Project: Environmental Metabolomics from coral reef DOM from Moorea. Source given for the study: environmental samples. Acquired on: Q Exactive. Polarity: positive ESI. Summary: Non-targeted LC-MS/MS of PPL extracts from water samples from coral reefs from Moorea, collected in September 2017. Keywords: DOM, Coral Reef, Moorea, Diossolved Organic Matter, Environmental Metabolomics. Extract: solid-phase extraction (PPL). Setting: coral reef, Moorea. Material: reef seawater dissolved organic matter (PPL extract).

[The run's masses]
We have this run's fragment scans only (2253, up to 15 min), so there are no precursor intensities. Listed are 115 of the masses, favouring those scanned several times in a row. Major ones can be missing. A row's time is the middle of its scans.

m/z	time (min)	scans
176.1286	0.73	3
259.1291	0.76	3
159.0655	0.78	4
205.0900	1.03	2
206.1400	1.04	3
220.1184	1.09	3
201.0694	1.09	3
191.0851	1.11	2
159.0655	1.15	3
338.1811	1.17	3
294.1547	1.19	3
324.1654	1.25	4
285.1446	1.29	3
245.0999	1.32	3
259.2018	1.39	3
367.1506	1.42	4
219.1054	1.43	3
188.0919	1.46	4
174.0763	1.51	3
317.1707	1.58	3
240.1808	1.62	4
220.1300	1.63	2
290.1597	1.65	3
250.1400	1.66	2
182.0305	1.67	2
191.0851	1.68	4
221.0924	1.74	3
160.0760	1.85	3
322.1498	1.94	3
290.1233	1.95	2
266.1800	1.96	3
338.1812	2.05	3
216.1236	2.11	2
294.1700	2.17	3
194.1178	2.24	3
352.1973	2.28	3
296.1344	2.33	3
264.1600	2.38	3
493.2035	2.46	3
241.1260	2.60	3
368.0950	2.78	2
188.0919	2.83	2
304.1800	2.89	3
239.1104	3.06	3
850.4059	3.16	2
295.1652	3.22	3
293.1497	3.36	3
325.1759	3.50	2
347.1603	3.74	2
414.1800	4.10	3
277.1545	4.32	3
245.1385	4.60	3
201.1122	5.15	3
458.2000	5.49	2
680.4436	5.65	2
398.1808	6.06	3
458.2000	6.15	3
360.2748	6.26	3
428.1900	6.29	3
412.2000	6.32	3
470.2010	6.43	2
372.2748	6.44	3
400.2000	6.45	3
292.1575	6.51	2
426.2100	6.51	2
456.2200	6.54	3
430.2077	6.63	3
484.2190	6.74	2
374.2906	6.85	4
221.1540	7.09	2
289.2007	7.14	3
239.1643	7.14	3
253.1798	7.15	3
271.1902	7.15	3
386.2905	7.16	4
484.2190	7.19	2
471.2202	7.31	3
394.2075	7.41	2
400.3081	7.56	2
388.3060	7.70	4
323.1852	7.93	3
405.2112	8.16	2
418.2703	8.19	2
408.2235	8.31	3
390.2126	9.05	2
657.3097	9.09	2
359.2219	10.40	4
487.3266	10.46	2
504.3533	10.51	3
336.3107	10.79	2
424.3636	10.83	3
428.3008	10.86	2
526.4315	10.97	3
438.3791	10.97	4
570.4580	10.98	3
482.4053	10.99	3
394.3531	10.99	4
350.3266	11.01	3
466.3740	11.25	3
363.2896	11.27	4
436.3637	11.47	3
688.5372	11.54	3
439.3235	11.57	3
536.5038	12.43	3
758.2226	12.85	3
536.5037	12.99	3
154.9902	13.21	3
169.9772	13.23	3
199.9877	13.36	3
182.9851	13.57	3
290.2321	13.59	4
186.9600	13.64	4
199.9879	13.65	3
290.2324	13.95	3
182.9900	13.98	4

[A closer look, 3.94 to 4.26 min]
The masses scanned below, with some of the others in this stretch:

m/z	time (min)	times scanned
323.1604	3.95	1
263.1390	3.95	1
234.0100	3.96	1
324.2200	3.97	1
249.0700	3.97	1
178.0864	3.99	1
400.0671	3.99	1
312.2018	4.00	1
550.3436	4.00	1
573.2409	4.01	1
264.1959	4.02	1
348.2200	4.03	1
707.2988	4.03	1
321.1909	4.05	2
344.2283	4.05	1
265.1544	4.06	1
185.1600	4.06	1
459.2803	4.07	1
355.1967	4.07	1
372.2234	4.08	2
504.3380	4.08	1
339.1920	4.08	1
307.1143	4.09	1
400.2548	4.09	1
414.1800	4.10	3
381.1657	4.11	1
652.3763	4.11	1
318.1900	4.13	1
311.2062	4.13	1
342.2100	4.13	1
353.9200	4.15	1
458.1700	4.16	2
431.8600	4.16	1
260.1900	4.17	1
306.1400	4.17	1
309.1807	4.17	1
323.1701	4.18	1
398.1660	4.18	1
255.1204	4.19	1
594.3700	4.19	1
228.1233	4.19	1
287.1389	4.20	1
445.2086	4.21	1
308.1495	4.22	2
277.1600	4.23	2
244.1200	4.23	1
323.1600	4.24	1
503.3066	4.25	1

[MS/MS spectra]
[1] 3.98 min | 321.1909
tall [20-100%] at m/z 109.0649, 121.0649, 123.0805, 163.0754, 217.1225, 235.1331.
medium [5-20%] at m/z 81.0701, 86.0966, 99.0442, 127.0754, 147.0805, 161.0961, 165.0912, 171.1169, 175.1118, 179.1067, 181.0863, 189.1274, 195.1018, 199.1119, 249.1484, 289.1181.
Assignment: Low-mass fragments fit 127.0754 C7H11O2+, 121.0649 C8H9O+, 109.0649 C7H9O+, 99.0442 C5H7O2+, 86.0966 C5H12N+, 81.0701 C6H9+. No formula scored well. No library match.

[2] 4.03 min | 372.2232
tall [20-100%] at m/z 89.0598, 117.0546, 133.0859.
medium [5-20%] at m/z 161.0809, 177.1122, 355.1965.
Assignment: Likely COC(=O)COCCOCCOCCOCCOCCOCCO (C15H30O9, [M+NH4]+). Class: Carboxylic acids and derivatives.
Ranked candidates for C15H30O9 [M+NH4]+: 73% COC(=O)COCCOCCOCCOCCOCCOCCO; 5% O=C(O)CCOCCOCCOCCOCCOCCOCCO; 22% other
Peak formulas, by exact mass: m/z 355.1965 C15H31O9+ (loss of NH3); m/z 177.1122 C8H17O4+; m/z 161.0809 C7H13O4+; m/z 133.0859 C6H13O3+; m/z 117.0546 C5H9O3+; m/z 89.0598 C4H9O2+

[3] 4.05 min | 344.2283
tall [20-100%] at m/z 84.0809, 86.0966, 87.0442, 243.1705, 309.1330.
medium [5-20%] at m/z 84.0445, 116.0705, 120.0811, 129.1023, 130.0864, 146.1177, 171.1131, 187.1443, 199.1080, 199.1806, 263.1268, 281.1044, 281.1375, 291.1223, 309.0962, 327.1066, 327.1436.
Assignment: Low-mass fragments fit 171.1131 C8H15N2O2+, 130.0864 C6H12NO2+, 129.1023 C6H13N2O+, 120.0811 C8H10N+, 116.0705 C5H10NO2+, 87.0442 C4H7O2+, 86.0966 C5H12N+, 84.0809 C5H10N+, 84.0445 C4H6NO+. Often a marker: 86.0966 (leucine or isoleucine immonium), 84.0809 (lysine or pipecolate immonium), 84.0445 (glutamate or glutamine fragment); isomers are possible. No formula scored well. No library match.

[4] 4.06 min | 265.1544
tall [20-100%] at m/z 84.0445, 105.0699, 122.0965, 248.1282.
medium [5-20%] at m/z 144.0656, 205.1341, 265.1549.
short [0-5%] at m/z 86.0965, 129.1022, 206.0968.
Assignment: The ion is C14H21N2O3+. Class: Carboxylic acids and derivatives.
Peak formulas, by exact mass: m/z 265.1549 C14H21N2O3+ (precursor); m/z 248.1282 C14H18NO3+ (loss of NH3); m/z 205.1341 C12H17N2O+ (loss of C2H4O2); m/z 144.0656 C6H10NO3+; m/z 122.0965 C8H12N+; m/z 105.0699 C8H9+; m/z 84.0445 C4H6NO+

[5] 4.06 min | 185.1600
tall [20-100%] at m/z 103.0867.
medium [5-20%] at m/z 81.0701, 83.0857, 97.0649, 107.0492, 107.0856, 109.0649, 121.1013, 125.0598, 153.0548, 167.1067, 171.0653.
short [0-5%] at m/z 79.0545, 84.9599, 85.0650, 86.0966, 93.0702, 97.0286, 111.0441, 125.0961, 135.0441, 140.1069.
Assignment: No formula scored well. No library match.

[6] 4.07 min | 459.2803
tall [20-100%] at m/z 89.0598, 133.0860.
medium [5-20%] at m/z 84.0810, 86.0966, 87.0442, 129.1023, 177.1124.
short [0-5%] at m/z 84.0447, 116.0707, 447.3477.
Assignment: Low-mass fragments fit 133.0860 C6H13O3+, 129.1023 C6H13N2O+, 89.0598 C4H9O2+, 87.0442 C4H7O2+, 86.0966 C5H12N+, 84.0810 C5H10N+. Often a marker: 133.0860 (polyethylene glycol unit), 89.0598 (polyethylene glycol unit), 86.0966 (leucine or isoleucine immonium); isomers are possible. No formula scored well. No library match.

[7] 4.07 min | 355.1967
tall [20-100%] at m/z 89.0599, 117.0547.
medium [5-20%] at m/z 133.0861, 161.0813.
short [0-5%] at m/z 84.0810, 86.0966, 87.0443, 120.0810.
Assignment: Elutes with scan 2, and together they fit one molecule, C15H30O9, as [M+NH4]+ there and [M+H]+ here. [M+H]+ of C15H30O9; a weak lead is COC(=O)COCCOCCOCCOCCOCCOCCO or something close to it. Class: Carboxylic acids and derivatives.
Ranked candidates for C15H30O9 [M+H]+: 27% COC(=O)COCCOCCOCCOCCOCCOCCO; 73% other
Peak formulas, by exact mass: m/z 161.0813 C7H13O4+; m/z 133.0861 C6H13O3+; m/z 117.0547 C5H9O3+; m/z 89.0599 C4H9O2+

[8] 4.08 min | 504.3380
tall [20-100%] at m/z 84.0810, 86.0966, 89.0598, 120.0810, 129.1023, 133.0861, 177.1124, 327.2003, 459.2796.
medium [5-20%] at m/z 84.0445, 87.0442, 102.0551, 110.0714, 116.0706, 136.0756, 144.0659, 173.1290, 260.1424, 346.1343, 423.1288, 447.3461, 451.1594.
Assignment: Ion formula probably C22H50NO11+.
Peak formulas, by exact mass: m/z 459.2796 C20H43O11+ (loss of C2H7N); m/z 327.2003 C14H31O8+; m/z 177.1124 C8H17O4+; m/z 133.0861 C6H13O3+; m/z 89.0598 C4H9O2+; m/z 87.0442 C4H7O2+

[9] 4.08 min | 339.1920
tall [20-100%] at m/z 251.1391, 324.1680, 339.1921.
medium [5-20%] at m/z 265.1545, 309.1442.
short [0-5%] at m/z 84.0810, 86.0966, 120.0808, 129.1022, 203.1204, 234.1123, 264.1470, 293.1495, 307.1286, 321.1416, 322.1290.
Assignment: Ion formula probably C17H27N2O5+.
Peak formulas, by exact mass: m/z 339.1921 C17H27N2O5+ (precursor); m/z 324.1680 C16H24N2O5+•; m/z 309.1442 C15H21N2O5+ (loss of C2H6); m/z 293.1495 C15H21N2O4+ (loss of C2H6O); m/z 265.1545 C14H21N2O3+ (loss of C3H6O2); m/z 251.1391 C13H19N2O3+ (loss of C4H8O2); m/z 234.1123 C13H16NO3+; m/z 129.1022 C6H13N2O+; m/z 120.0808 C8H10N+; m/z 86.0966 C5H12N+; m/z 84.0810 C5H10N+

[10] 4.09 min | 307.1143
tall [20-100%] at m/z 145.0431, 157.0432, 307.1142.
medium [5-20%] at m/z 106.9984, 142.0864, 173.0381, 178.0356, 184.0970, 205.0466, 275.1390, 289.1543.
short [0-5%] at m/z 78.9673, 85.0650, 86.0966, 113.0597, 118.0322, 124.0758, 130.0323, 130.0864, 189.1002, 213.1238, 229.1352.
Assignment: Low-mass fragments fit 142.0864 C7H12NO2+, 130.0864 C6H12NO2+, 86.0966 C5H12N+, 85.0650 C5H9O+. No formula scored well. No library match.

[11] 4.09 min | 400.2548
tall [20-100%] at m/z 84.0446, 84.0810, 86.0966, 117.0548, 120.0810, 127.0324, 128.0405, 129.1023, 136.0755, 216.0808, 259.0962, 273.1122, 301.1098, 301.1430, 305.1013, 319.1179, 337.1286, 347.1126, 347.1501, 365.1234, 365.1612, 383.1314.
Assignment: The ion is C17H38NO9+. This scan alone may not settle the call. Much of the strong signal is not assigned to this ion.

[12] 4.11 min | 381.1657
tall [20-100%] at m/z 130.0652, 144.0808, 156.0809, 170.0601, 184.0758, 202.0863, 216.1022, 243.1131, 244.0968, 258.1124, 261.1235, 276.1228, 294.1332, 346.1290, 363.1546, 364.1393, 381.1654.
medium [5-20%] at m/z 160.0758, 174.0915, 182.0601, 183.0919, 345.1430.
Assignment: Formula only (level 4): C18H24N2O7, [M+H]+.
Peak formulas, by exact mass: m/z 381.1654 C18H25N2O7+ (precursor); m/z 364.1393 C18H22NO7+ (loss of NH3); m/z 363.1546 C18H23N2O6+ (loss of H2O); m/z 346.1290 C18H20NO6+ (loss of H2O + NH3); m/z 294.1332 C15H20NO5+ (loss of C3H5NO2); m/z 276.1228 C15H18NO4+; m/z 261.1235 C14H17N2O3+; m/z 258.1124 C15H16NO3+; m/z 244.0968 C14H14NO3+; m/z 243.1131 C14H15N2O2+; m/z 216.1022 C13H14NO2+; m/z 202.0863 C12H12NO2+; m/z 184.0758 C12H10NO+; m/z 183.0919 C12H11N2+; m/z 182.0601 C12H8NO+; m/z 174.0915 C11H12NO+; m/z 170.0601 C11H8NO+; m/z 160.0758 C10H10NO+; m/z 156.0809 C11H10N+; m/z 144.0808 C10H10N+; m/z 130.0652 C9H8N+

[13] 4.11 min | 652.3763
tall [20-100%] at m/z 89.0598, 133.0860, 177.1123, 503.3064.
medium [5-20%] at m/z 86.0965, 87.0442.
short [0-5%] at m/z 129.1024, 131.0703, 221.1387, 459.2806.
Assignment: C27H58NO16+; most likely C27H54O16 as [M+NH4]+. No structure assigned.
Ranked candidates for C27H54O16 [M+NH4]+: 13% OCCOCCOCCOCCOCCOCCOCCOCCOCCOCCOCCOC1OCC(O)C(O)C1O (in silico); 3% OCCOCCOCCOCCOCCOCCOCCOCCOCCOCCOCCOC1OC(CO)C(O)C1O (in silico); 3% COC(=O)C(O)C(O)COCCOCCOCCOCCOCCOCCOCCOCCOCCOCCOCCO (in silico); 81% other
Peak formulas, by exact mass: m/z 503.3064 C22H47O12+; m/z 221.1387 C10H21O5+; m/z 177.1123 C8H17O4+; m/z 133.0860 C6H13O3+; m/z 131.0703 C6H11O3+; m/z 89.0598 C4H9O2+; m/z 87.0442 C4H7O2+

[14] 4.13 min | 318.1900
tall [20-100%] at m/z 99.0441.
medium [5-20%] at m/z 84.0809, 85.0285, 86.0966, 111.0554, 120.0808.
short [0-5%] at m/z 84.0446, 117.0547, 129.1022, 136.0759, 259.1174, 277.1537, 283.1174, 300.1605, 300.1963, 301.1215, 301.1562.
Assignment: Ion formula probably C15H28NO6+. This scan alone may not settle the call.
Peak formulas, by exact mass: m/z 259.1174 C12H19O6+ (loss of C3H9N); m/z 136.0759 C8H10NO+; m/z 120.0808 C8H10N+; m/z 117.0547 C5H9O3+; m/z 99.0441 C5H7O2+; m/z 86.0966 C5H12N+; m/z 85.0285 C4H5O2+; m/z 84.0809 C5H10N+

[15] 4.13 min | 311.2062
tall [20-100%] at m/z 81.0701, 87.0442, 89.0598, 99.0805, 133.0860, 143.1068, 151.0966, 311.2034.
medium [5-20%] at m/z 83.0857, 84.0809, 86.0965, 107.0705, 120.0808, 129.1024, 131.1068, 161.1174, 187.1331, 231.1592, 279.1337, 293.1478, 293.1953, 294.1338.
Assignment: Neutral losses: H2O to 293.1953. Low-mass fragments fit 161.1174 C8H17O3+, 151.0966 C6H15O4+, 133.0860 C6H13O3+, 131.1068 C7H15O2+, 129.1024 C6H13N2O+, 120.0808 C8H10N+, 107.0705 C4H11O3+, 99.0805 C6H11O+, 89.0598 C4H9O2+, 87.0442 C4H7O2+, 86.0965 C5H12N+, 84.0809 C5H10N+, 83.0857 C6H11+, 81.0701 C6H9+. Often a marker: 133.0860 (polyethylene glycol unit), 89.0598 (polyethylene glycol unit); isomers are possible. No formula scored well. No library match.

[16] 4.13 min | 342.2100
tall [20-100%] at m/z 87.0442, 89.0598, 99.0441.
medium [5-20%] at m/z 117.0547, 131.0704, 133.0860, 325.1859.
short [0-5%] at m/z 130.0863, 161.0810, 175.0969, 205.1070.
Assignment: Low-mass fragments fit 133.0860 C6H13O3+, 131.0704 C6H11O3+, 117.0547 C5H9O3+, 99.0441 C5H7O2+, 89.0598 C4H9O2+, 87.0442 C4H7O2+. Often a marker: 89.0598 (polyethylene glycol unit); isomers are possible. No formula scored well. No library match.

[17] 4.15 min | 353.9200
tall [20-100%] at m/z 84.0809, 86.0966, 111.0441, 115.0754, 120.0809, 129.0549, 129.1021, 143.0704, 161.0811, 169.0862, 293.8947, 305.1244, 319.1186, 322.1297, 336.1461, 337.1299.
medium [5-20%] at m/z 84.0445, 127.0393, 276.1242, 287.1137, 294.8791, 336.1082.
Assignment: Low-mass fragments fit 143.0704 C7H11O3+, 129.1021 C6H13N2O+, 129.0549 C6H9O3+, 127.0393 C6H7O3+, 120.0809 C8H10N+, 115.0754 C6H11O2+, 111.0441 C6H7O2+, 86.0966 C5H12N+, 84.0809 C5H10N+, 84.0445 C4H6NO+. Often a marker: 120.0809 (phenylalanine immonium), 86.0966 (leucine or isoleucine immonium), 84.0809 (lysine or pipecolate immonium); isomers are possible. No formula scored well. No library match.

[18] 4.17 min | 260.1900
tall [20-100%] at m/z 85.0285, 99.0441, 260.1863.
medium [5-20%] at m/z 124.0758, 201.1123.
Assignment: No formula scored well. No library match.

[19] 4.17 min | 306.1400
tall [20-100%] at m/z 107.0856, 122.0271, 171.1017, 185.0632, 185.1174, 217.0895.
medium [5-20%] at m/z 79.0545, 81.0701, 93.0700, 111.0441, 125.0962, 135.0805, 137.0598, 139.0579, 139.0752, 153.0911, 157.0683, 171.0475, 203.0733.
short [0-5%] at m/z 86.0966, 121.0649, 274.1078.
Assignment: Low-mass fragments fit 93.0700 C7H9+, 81.0701 C6H9+, 79.0545 C6H7+. No formula scored well. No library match.

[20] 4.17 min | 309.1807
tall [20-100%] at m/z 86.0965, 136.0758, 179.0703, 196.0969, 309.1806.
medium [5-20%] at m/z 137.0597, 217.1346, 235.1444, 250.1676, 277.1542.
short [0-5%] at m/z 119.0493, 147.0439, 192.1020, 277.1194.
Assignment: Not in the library, but it fragments like Ile-Tyr (CCC(C)C(N)C(=O)NC(Cc1ccc(O)cc1)C(=O)O) offset by +14.0157 = +CH2. So [M+H]+ of C16H24N2O4. Suggests one more CH2 (methylated form or homolog). Treat the relationship as a lead only.
Peak formulas, by exact mass: m/z 309.1806 C16H25N2O4+ (precursor); m/z 196.0969 C10H14NO3+; m/z 179.0703 C10H11O3+; m/z 147.0439 C9H7O2+; m/z 137.0597 C8H9O2+; m/z 136.0758 C8H10NO+; m/z 119.0493 C8H7O+; m/z 86.0965 C5H12N+

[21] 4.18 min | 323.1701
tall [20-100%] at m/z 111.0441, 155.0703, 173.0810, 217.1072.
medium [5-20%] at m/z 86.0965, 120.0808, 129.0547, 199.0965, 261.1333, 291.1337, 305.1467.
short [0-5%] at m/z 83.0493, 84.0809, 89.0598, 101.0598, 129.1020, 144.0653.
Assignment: Low-mass fragments fit 173.0810 C8H13O4+, 129.0547 C6H9O3+, 120.0808 C8H10N+, 111.0441 C6H7O2+, 86.0965 C5H12N+. No formula scored well. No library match.

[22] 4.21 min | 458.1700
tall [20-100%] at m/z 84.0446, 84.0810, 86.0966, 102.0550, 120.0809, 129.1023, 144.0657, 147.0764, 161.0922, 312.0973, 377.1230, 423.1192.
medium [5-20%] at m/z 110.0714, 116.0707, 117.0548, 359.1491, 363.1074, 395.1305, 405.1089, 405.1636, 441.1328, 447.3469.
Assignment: Low-mass fragments fit 161.0922 C6H13N2O3+, 147.0764 C5H11N2O3+, 144.0657 C6H10NO3+, 129.1023 C6H13N2O+, 120.0809 C8H10N+, 117.0548 C5H9O3+, 116.0707 C5H10NO2+, 110.0714 C5H8N3+, 102.0550 C4H8NO2+, 86.0966 C5H12N+, 84.0810 C5H10N+, 84.0446 C4H6NO+. Often a marker: 120.0809 (phenylalanine immonium), 86.0966 (leucine or isoleucine immonium), 84.0810 (lysine or pipecolate immonium); isomers are possible. No formula scored well. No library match.

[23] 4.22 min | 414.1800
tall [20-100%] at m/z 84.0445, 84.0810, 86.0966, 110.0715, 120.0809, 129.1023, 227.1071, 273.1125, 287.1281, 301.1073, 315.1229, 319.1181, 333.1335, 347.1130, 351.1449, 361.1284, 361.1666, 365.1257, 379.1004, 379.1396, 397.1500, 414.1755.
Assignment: Likely metal adduct ion.

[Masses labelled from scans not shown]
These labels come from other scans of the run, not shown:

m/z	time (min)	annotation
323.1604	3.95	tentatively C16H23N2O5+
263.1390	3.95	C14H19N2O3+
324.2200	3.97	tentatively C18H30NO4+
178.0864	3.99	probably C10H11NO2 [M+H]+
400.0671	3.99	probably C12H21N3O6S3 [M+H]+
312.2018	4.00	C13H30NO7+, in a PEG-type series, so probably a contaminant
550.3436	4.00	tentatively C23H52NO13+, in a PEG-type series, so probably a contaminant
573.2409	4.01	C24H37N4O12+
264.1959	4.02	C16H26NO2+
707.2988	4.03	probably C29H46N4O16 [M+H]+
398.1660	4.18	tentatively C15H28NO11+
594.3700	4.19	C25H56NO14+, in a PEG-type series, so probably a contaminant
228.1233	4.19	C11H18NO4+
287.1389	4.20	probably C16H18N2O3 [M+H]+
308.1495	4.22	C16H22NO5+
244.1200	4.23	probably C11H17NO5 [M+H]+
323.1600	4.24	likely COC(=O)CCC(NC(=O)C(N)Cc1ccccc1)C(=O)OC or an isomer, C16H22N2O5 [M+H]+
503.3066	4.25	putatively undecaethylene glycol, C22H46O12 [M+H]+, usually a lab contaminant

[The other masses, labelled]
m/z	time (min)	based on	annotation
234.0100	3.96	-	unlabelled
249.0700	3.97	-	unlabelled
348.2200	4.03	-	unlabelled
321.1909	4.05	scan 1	unlabelled
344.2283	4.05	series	probably an ethoxylated polymer, one of a series 44.026 Da apart in neutral mass
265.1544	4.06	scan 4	C14H21N2O3+
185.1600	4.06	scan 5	unlabelled
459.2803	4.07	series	probably an ethoxylated polymer, one of a series 44.026 Da apart in neutral mass
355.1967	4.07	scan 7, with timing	probably [M+H]+ of the molecule that gives 372.2234 (likely COC(=O)COCCOCCOCCOCCOCCOCCO), usually a lab contaminant
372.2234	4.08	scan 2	likely COC(=O)COCCOCCOCCOCCOCCOCCO, C15H30O9 [M+NH4]+, usually a lab contaminant
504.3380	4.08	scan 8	tentatively C22H50NO11+, in a PEG-type series, so probably a contaminant
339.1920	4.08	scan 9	tentatively C17H27N2O5+
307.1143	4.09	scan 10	unlabelled
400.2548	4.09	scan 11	probably C17H38NO9+ (the spectrum may be mixed), in a PEG-type series, so probably a contaminant
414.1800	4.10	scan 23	probably a metal adduct ion
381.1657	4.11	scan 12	probably C18H24N2O7 [M+H]+
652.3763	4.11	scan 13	probably C27H54O16 [M+NH4]+
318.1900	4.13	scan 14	tentatively C15H28NO6+
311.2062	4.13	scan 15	unlabelled
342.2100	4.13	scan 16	unlabelled
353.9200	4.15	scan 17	unlabelled
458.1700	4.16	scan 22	unlabelled
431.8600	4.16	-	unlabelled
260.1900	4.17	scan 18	unlabelled
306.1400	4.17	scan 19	unlabelled
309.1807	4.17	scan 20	probably C16H24N2O4 [M+H]+
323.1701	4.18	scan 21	unlabelled
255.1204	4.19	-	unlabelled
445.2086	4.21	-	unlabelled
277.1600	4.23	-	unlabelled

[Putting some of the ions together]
- At 4.08 min, 2 masses probably come from one molecule, likely COC(=O)COCCOCCOCCOCCOCCOCCO (C15H30O9), usually a lab contaminant: 372.2234 [M+NH4]+ and 355.1967 [M+H]+.